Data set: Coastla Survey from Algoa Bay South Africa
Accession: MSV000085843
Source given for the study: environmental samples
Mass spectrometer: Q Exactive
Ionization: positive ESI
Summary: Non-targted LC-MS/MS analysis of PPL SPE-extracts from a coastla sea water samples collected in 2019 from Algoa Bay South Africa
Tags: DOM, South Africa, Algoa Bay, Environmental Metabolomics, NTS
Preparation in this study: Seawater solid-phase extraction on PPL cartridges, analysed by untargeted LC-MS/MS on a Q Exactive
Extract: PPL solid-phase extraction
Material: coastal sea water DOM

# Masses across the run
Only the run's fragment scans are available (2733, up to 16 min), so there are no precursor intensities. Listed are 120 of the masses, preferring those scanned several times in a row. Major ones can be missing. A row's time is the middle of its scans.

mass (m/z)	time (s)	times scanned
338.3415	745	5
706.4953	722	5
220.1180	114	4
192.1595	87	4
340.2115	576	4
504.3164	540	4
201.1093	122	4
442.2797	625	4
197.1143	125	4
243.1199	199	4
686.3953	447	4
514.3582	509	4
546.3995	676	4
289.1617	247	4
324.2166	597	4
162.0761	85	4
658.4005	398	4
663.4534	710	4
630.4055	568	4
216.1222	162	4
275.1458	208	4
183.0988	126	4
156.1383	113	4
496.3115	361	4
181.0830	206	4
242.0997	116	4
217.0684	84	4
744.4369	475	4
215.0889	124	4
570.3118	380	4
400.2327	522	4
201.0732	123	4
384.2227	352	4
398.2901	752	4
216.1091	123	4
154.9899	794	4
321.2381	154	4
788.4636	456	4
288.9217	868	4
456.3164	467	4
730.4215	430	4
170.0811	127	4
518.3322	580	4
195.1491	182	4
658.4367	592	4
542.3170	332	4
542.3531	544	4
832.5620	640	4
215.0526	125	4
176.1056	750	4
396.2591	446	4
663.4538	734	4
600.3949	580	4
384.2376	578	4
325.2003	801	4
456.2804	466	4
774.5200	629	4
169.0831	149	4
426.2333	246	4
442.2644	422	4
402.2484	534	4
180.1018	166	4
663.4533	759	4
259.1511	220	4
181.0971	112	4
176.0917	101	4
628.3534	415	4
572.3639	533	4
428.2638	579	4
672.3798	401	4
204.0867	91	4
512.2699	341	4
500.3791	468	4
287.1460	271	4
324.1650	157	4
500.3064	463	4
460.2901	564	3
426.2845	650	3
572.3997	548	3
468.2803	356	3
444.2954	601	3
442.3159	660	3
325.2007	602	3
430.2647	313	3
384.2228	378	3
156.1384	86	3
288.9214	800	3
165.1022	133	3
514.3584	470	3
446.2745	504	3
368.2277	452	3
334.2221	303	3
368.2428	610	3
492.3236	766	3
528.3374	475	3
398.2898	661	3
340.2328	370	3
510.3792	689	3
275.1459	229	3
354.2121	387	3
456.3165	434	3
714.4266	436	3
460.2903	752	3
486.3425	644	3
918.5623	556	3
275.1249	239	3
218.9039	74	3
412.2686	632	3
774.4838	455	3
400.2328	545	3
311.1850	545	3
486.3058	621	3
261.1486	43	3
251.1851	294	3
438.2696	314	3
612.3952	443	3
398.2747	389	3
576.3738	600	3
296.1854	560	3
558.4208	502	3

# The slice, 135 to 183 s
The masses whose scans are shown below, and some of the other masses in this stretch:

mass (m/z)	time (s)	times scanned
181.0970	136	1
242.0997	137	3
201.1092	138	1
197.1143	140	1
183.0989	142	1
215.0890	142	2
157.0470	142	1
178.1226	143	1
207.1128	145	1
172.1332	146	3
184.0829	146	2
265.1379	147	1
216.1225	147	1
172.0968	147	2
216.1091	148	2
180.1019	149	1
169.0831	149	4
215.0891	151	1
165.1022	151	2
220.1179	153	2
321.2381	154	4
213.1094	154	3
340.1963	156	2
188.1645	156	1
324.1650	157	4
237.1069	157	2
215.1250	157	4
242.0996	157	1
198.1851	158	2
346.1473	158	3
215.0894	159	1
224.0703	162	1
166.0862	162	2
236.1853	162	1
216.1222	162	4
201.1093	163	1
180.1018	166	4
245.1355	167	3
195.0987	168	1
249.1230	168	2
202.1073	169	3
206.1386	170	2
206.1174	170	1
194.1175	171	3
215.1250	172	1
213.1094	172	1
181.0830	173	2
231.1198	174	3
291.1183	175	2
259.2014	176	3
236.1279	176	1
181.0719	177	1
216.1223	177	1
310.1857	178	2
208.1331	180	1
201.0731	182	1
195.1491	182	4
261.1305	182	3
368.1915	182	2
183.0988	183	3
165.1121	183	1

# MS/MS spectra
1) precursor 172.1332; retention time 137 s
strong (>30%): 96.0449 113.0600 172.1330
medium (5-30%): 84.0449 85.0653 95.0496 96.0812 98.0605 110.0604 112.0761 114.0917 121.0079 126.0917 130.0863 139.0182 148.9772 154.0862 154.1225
Likely formula C9H17NO2 ([M+H]+, ion C9H18NO2+).
Fragment ions: m/z 172.1330 precursor; m/z 154.1225 C9H16NO+ loss of H2O; m/z 130.0863 C6H12NO2+ loss of C3H6; m/z 126.0917 C7H12NO+ loss of C2H6O; m/z 114.0917 C6H12NO+ loss of C3H6O; m/z 113.0600 C6H9O2+ loss of C3H9N; m/z 112.0761 C6H10NO+ loss of C3H8O; m/z 110.0604 C6H8NO+; m/z 98.0605 C5H8NO+ loss of C4H10O; m/z 96.0812 C6H10N+ loss of C3H8O2; m/z 95.0496 C6H7O+; m/z 85.0653 C5H9O+ loss of C4H9NO; m/z 84.0449 C4H6NO+ loss of C5H12O

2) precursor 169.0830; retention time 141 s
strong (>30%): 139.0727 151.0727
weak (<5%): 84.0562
Ion formula probably C5H9N6O+.
Fragment ions: m/z 84.0562 C3H6N3+ loss of C2H3N3O

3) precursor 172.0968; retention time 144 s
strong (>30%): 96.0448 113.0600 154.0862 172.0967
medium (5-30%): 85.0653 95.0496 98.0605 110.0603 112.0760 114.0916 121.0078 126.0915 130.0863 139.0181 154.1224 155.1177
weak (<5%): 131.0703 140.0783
Ion formula C8H14NO3+; adduct and structure open.
Fragment ions: m/z 172.0967 precursor; m/z 154.0862 C8H12NO2+ loss of H2O; m/z 131.0703 C6H11O3+ loss of C2H3N; m/z 130.0863 C6H12NO2+ loss of C2H2O; m/z 126.0915 C7H12NO+ loss of CH2O2; m/z 114.0916 C6H12NO+ loss of C2H2O2; m/z 113.0600 C6H9O2+ loss of C2H5NO; m/z 112.0760 C6H10NO+ loss of C2H4O2; m/z 110.0603 C6H8NO+ loss of C2H6O2; m/z 98.0605 C5H8NO+ loss of C3H6O2; m/z 96.0448 C5H6NO+ loss of C3H8O2; m/z 95.0496 C6H7O+ loss of C2H7NO2; m/z 85.0653 C5H9O+ loss of C3H5NO2

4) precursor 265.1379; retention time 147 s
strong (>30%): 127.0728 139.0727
Tentatively Nc1nc(N)nc(NCNc2nc(N)nc(N)n2)n1 or a related isomer (C7H12N12, [M+H]+).
Chance of each structure for C7H12N12 [M+H]+: Nc1nc(N)nc(NCNc2nc(N)nc(N)n2)n1 (0.42); not listed (0.58)

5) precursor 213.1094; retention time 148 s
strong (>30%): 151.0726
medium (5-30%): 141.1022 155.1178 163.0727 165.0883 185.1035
Ranked ion formulas (unconfirmed): C7H13N6O2+, score 0.83. The first would be C7H12N6O2 as [M+H]+. Under C7H13N6O2+: assigned product ions: 165.0883 C6H9N6+, 163.0727 C6H7N6+. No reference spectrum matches.

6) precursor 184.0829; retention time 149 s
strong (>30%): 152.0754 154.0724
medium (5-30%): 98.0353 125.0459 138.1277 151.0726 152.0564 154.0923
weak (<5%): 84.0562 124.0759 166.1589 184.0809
Ion formula C6H10N5O2+; adduct and structure open.
Fragment ions: m/z 184.0809 precursor; m/z 154.0724 C5H8N5O+ loss of CH2O; m/z 152.0564 C5H6N5O+ loss of CH4O; m/z 125.0459 C4H5N4O+ loss of C2H5NO; m/z 98.0353 C3H4N3O+ loss of C3H6N2O; m/z 84.0562 C3H6N3+

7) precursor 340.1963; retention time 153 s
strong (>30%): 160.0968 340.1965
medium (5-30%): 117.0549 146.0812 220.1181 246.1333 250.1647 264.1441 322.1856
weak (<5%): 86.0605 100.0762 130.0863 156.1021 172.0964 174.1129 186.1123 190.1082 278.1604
Ion formula C14H30NO8+; adduct and structure open.
Fragment ions: m/z 340.1965 precursor; m/z 322.1856 C14H28NO7+ loss of H2O; m/z 278.1604 C12H24NO6+ loss of C2H6O2; m/z 264.1441 C11H22NO6+ loss of C3H8O2; m/z 250.1647 C11H24NO5+ loss of C3H6O3; m/z 246.1333 C11H20NO5+; m/z 220.1181 C9H18NO5+; m/z 190.1082 C8H16NO4+; m/z 186.1123 C9H16NO3+; m/z 174.1129 C8H16NO3+; m/z 172.0964 C8H14NO3+; m/z 160.0968 C7H14NO3+; m/z 156.1021 C8H14NO2+; m/z 146.0812 C6H12NO3+; m/z 130.0863 C6H12NO2+; m/z 117.0549 C5H9O3+; m/z 100.0762 C5H10NO+; m/z 86.0605 C4H8NO+

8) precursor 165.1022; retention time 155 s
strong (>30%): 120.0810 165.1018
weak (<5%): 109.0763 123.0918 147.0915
Likely formula C9H12N2O ([M+H]+, ion C9H13N2O+).
Chance of each structure for C9H12N2O [M+H]+: NC(=O)C(N)Cc1ccccc1 (0.36); not listed (0.64)
Fragment ions: m/z 165.1018 precursor; m/z 147.0915 C9H11N2+ loss of H2O; m/z 123.0918 C7H11N2+ loss of C2H2O; m/z 120.0810 C8H10N+ loss of CH3NO; m/z 109.0763 C6H9N2+ loss of C3H4O

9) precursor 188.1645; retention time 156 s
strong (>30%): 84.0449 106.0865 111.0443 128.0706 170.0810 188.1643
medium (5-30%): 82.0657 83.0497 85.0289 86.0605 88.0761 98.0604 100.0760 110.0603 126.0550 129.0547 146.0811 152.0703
Likely formula C10H21NO2 ([M+H]+, ion C10H22NO2+).

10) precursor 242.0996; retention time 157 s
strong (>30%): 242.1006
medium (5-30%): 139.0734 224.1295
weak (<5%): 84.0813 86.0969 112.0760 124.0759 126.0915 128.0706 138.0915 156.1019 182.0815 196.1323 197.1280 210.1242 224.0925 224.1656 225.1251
Likely formula C9H17NO5 ([M+Na]+, ion C9H17NNaO5+). This ion alone may not settle the call.
Fragment ions: m/z 242.1006 precursor; m/z 182.0815 C9H12NO3+; m/z 156.1019 C8H14NO2+ loss of CH3NaO3; m/z 139.0734 C6H12NaO2+; m/z 138.0915 C8H12NO+; m/z 128.0706 C6H10NO2+; m/z 126.0915 C7H12NO+; m/z 124.0759 C7H10NO+; m/z 112.0760 C6H10NO+; m/z 86.0969 C5H12N+; m/z 84.0813 C5H10N+

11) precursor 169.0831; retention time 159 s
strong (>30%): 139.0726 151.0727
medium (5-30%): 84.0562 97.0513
Ion formula probably C5H9N6O+.
Fragment ions: m/z 84.0562 C3H6N3+ loss of C2H3N3O

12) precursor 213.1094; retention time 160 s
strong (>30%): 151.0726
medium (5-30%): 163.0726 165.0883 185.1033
Ranked ion formulas (unconfirmed): C9H18NaO4+, score 0.09. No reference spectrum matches.

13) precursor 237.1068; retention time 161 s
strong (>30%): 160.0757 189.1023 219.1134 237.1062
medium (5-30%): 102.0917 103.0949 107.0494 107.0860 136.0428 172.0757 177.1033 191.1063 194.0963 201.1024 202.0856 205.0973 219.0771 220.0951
Ion formula C7H14N6NaO2+; adduct and structure open. This ion alone may not settle the call.

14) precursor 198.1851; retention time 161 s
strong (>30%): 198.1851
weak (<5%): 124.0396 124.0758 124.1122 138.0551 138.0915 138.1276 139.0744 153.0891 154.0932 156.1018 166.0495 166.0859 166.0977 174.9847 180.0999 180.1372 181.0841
Ion formula probably C12H24NO+. The call may need more than this one scan.

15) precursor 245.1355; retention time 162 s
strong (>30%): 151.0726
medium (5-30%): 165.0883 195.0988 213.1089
Ion formula probably C8H17N6O3+. This scan alone may not settle the call.
Chance of each structure for C8H16N6O3 [M+H]+: COCNc1nc(NCO)nc(NCOC)n1 (0.25); COCN(COC)c1nc(N)nc(NCO)n1 (0.11); not listed (0.64)
Fragment ions: m/z 213.1089 C7H13N6O2+ loss of CH4O; m/z 195.0988 C7H11N6O+; m/z 165.0883 C6H9N6+

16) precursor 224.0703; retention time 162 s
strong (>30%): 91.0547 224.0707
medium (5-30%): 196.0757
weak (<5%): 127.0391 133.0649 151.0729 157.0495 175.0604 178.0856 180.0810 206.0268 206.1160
Ion formula probably C14H10NO2+.

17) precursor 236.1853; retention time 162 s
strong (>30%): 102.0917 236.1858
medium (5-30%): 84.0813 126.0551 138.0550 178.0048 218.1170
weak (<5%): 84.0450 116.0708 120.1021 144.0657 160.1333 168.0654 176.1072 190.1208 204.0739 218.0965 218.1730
Ion formula probably C11H26NO4+. This ion alone may not settle the call.
Fragment ions: m/z 236.1858 precursor; m/z 160.1333 C8H18NO2+ loss of C3H8O2; m/z 120.1021 C5H14NO2+; m/z 116.0708 C5H10NO2+; m/z 102.0917 C5H12NO+; m/z 84.0813 C5H10N+; m/z 84.0450 C4H6NO+

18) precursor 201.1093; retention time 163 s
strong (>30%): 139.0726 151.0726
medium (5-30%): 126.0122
Ion formula probably C6H13N6O2+.
Chance of each structure for C6H12N6O2 [M+H]+: COCNc1nc(N)nc(NCO)n1 (0.41); not listed (0.59)

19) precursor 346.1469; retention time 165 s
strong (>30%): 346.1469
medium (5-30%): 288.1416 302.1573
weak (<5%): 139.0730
Likely formula C13H25NO8 ([M+Na]+, ion C13H25NNaO8+). This ion alone may not settle the call.
Fragment ions: m/z 346.1469 precursor; m/z 302.1573 C12H25NNaO6+ loss of CO2; m/z 288.1416 C11H23NNaO6+ loss of C2H2O2; m/z 139.0730 C6H12NaO2+

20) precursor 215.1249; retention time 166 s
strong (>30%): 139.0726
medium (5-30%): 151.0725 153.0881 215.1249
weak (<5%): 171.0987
Tentatively 2-N,4-N-bis(methoxymethyl)-1,3,5-triazine-2,4,6-triamine, COCNc1nc(N)nc(NCOC)n1 or a related isomer (C7H14N6O2, [M+H]+).

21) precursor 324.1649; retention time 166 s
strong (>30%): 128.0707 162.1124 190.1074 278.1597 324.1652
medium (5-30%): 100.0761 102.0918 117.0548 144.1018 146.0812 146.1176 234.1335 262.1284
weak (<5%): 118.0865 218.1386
Elutes with scan 19, and together they fit one molecule, C13H25NO8, as [M+Na]+ there and [M+H]+ here. So this ion is probably C13H26NO8+.
Fragment ions: m/z 324.1652 precursor; m/z 278.1597 C12H24NO6+ loss of CH2O2; m/z 262.1284 C11H20NO6+ loss of C2H6O2; m/z 234.1335 C10H20NO5+ loss of C3H6O3; m/z 218.1386 C10H20NO4+; m/z 190.1074 C8H16NO4+; m/z 162.1124 C7H16NO3+; m/z 146.1176 C7H16NO2+; m/z 146.0812 C6H12NO3+; m/z 144.1018 C7H14NO2+; m/z 128.0707 C6H10NO2+; m/z 118.0865 C5H12NO2+; m/z 117.0548 C5H9O3+; m/z 102.0918 C5H12NO+; m/z 100.0761 C5H10NO+

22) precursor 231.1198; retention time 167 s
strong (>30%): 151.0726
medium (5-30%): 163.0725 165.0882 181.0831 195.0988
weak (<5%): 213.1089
No confident formula. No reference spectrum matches.

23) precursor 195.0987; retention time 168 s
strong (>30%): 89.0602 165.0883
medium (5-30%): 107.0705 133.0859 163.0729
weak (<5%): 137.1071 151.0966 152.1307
Neutral losses: CH2O to 165.0883. Low-mass fragments fit 133.0859 C6H13O3+, 107.0705 C4H11O3+, 89.0602 C4H9O2+. Often a marker: 133.0859 (polyethylene glycol unit), 89.0602 (polyethylene glycol unit); isomers are possible. No confident formula. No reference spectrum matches.

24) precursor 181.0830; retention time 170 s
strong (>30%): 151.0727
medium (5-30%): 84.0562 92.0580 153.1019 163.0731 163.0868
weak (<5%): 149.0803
Ion formula probably C8H14NaO3+. Possibly formed in the source.
Fragment ions: m/z 163.0731 C8H12NaO2+ loss of H2O; m/z 151.0727 C7H12NaO2+ loss of CH2O

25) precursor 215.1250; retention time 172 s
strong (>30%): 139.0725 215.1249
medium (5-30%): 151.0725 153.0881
Tentatively 2-N,4-N-bis(methoxymethyl)-1,3,5-triazine-2,4,6-triamine, COCNc1nc(N)nc(NCOC)n1 or a related isomer (C7H14N6O2, [M+H]+).

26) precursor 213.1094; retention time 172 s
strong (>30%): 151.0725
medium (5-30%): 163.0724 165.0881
No confident formula. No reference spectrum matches.

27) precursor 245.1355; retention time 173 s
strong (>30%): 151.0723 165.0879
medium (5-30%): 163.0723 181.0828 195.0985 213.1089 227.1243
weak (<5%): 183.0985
Ion formula probably C8H17N6O3+.
Fragment ions: m/z 227.1243 C8H15N6O2+ loss of H2O; m/z 213.1089 C7H13N6O2+ loss of CH4O; m/z 195.0985 C7H11N6O+; m/z 183.0985 C6H11N6O+ loss of C2H6O2; m/z 181.0828 C6H9N6O+; m/z 165.0879 C6H9N6+; m/z 163.0723 C6H7N6+

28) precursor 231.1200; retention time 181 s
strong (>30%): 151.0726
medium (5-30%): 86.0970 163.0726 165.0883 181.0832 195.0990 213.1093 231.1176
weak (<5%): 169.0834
No confident formula. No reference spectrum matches.

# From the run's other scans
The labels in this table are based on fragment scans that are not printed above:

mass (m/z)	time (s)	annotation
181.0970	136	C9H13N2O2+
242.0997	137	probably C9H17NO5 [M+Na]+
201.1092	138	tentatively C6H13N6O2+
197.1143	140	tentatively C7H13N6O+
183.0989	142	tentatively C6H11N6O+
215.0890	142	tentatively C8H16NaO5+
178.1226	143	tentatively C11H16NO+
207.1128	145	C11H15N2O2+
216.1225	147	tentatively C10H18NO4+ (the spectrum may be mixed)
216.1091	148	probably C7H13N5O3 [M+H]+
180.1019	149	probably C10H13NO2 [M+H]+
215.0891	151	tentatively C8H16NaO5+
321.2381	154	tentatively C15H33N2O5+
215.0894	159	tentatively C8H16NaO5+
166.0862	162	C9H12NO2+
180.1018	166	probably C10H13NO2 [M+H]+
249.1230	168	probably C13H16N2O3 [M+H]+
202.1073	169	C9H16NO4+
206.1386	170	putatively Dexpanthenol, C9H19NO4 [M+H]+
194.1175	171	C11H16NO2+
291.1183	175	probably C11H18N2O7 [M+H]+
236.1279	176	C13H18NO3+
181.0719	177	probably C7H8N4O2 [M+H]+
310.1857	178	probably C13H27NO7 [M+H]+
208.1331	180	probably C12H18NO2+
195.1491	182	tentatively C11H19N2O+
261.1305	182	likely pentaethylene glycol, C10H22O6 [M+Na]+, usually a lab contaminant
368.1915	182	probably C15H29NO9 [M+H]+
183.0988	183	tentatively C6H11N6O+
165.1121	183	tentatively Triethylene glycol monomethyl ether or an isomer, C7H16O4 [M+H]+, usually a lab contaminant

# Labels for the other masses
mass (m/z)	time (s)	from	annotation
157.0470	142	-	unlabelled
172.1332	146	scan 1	probably C9H17NO2 [M+H]+
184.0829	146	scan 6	C6H10N5O2+
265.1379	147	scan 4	tentatively Nc1nc(N)nc(NCNc2nc(N)nc(N)n2)n1 or an isomer, C7H12N12 [M+H]+, usually a lab contaminant
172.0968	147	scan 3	C8H14NO3+
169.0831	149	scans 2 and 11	tentatively C5H9N6O+
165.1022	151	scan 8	probably C9H12N2O [M+H]+
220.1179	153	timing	probably [M+H]+ of the molecule that gives 242.0996 (C9H17NO5)
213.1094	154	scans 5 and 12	unlabelled
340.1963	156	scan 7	C14H30NO8+
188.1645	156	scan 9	probably C10H21NO2 [M+H]+
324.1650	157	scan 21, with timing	probably [M+H]+ of the molecule that gives 346.1473 (C13H25NO8)
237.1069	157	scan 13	probably C7H14N6NaO2+
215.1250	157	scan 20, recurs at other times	tentatively 2-N,4-N-bis(methoxymethyl)-1,3,5-triazine-2,4,6-triamine or an isomer, C7H14N6O2 [M+H]+, usually a lab contaminant (perhaps background, or a peak's tail)
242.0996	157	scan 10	probably C9H17NO5 [M+Na]+
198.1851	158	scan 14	tentatively C12H24NO+
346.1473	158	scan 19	probably C13H25NO8 [M+Na]+
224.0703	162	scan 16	tentatively C14H10NO2+
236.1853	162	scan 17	tentatively C11H26NO4+
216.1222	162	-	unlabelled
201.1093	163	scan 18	tentatively C6H13N6O2+
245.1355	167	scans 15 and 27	tentatively C8H17N6O3+
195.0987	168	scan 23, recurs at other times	unlabelled (perhaps background, or a peak's tail)
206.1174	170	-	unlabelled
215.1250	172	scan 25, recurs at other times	tentatively 2-N,4-N-bis(methoxymethyl)-1,3,5-triazine-2,4,6-triamine or an isomer, C7H14N6O2 [M+H]+, usually a lab contaminant (perhaps background, or a peak's tail)
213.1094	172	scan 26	unlabelled
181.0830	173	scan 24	tentatively C8H14NaO3+
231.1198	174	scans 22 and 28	unlabelled
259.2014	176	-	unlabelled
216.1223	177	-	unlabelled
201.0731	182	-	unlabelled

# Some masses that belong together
- At 157 s, 2 masses probably come from one molecule, C9H17NO5: 242.0996 [M+Na]+ and 220.1179 [M+H]+.
- At 158 s, 2 masses probably come from one molecule, C13H25NO8: 346.1473 [M+Na]+ and 324.1650 [M+H]+.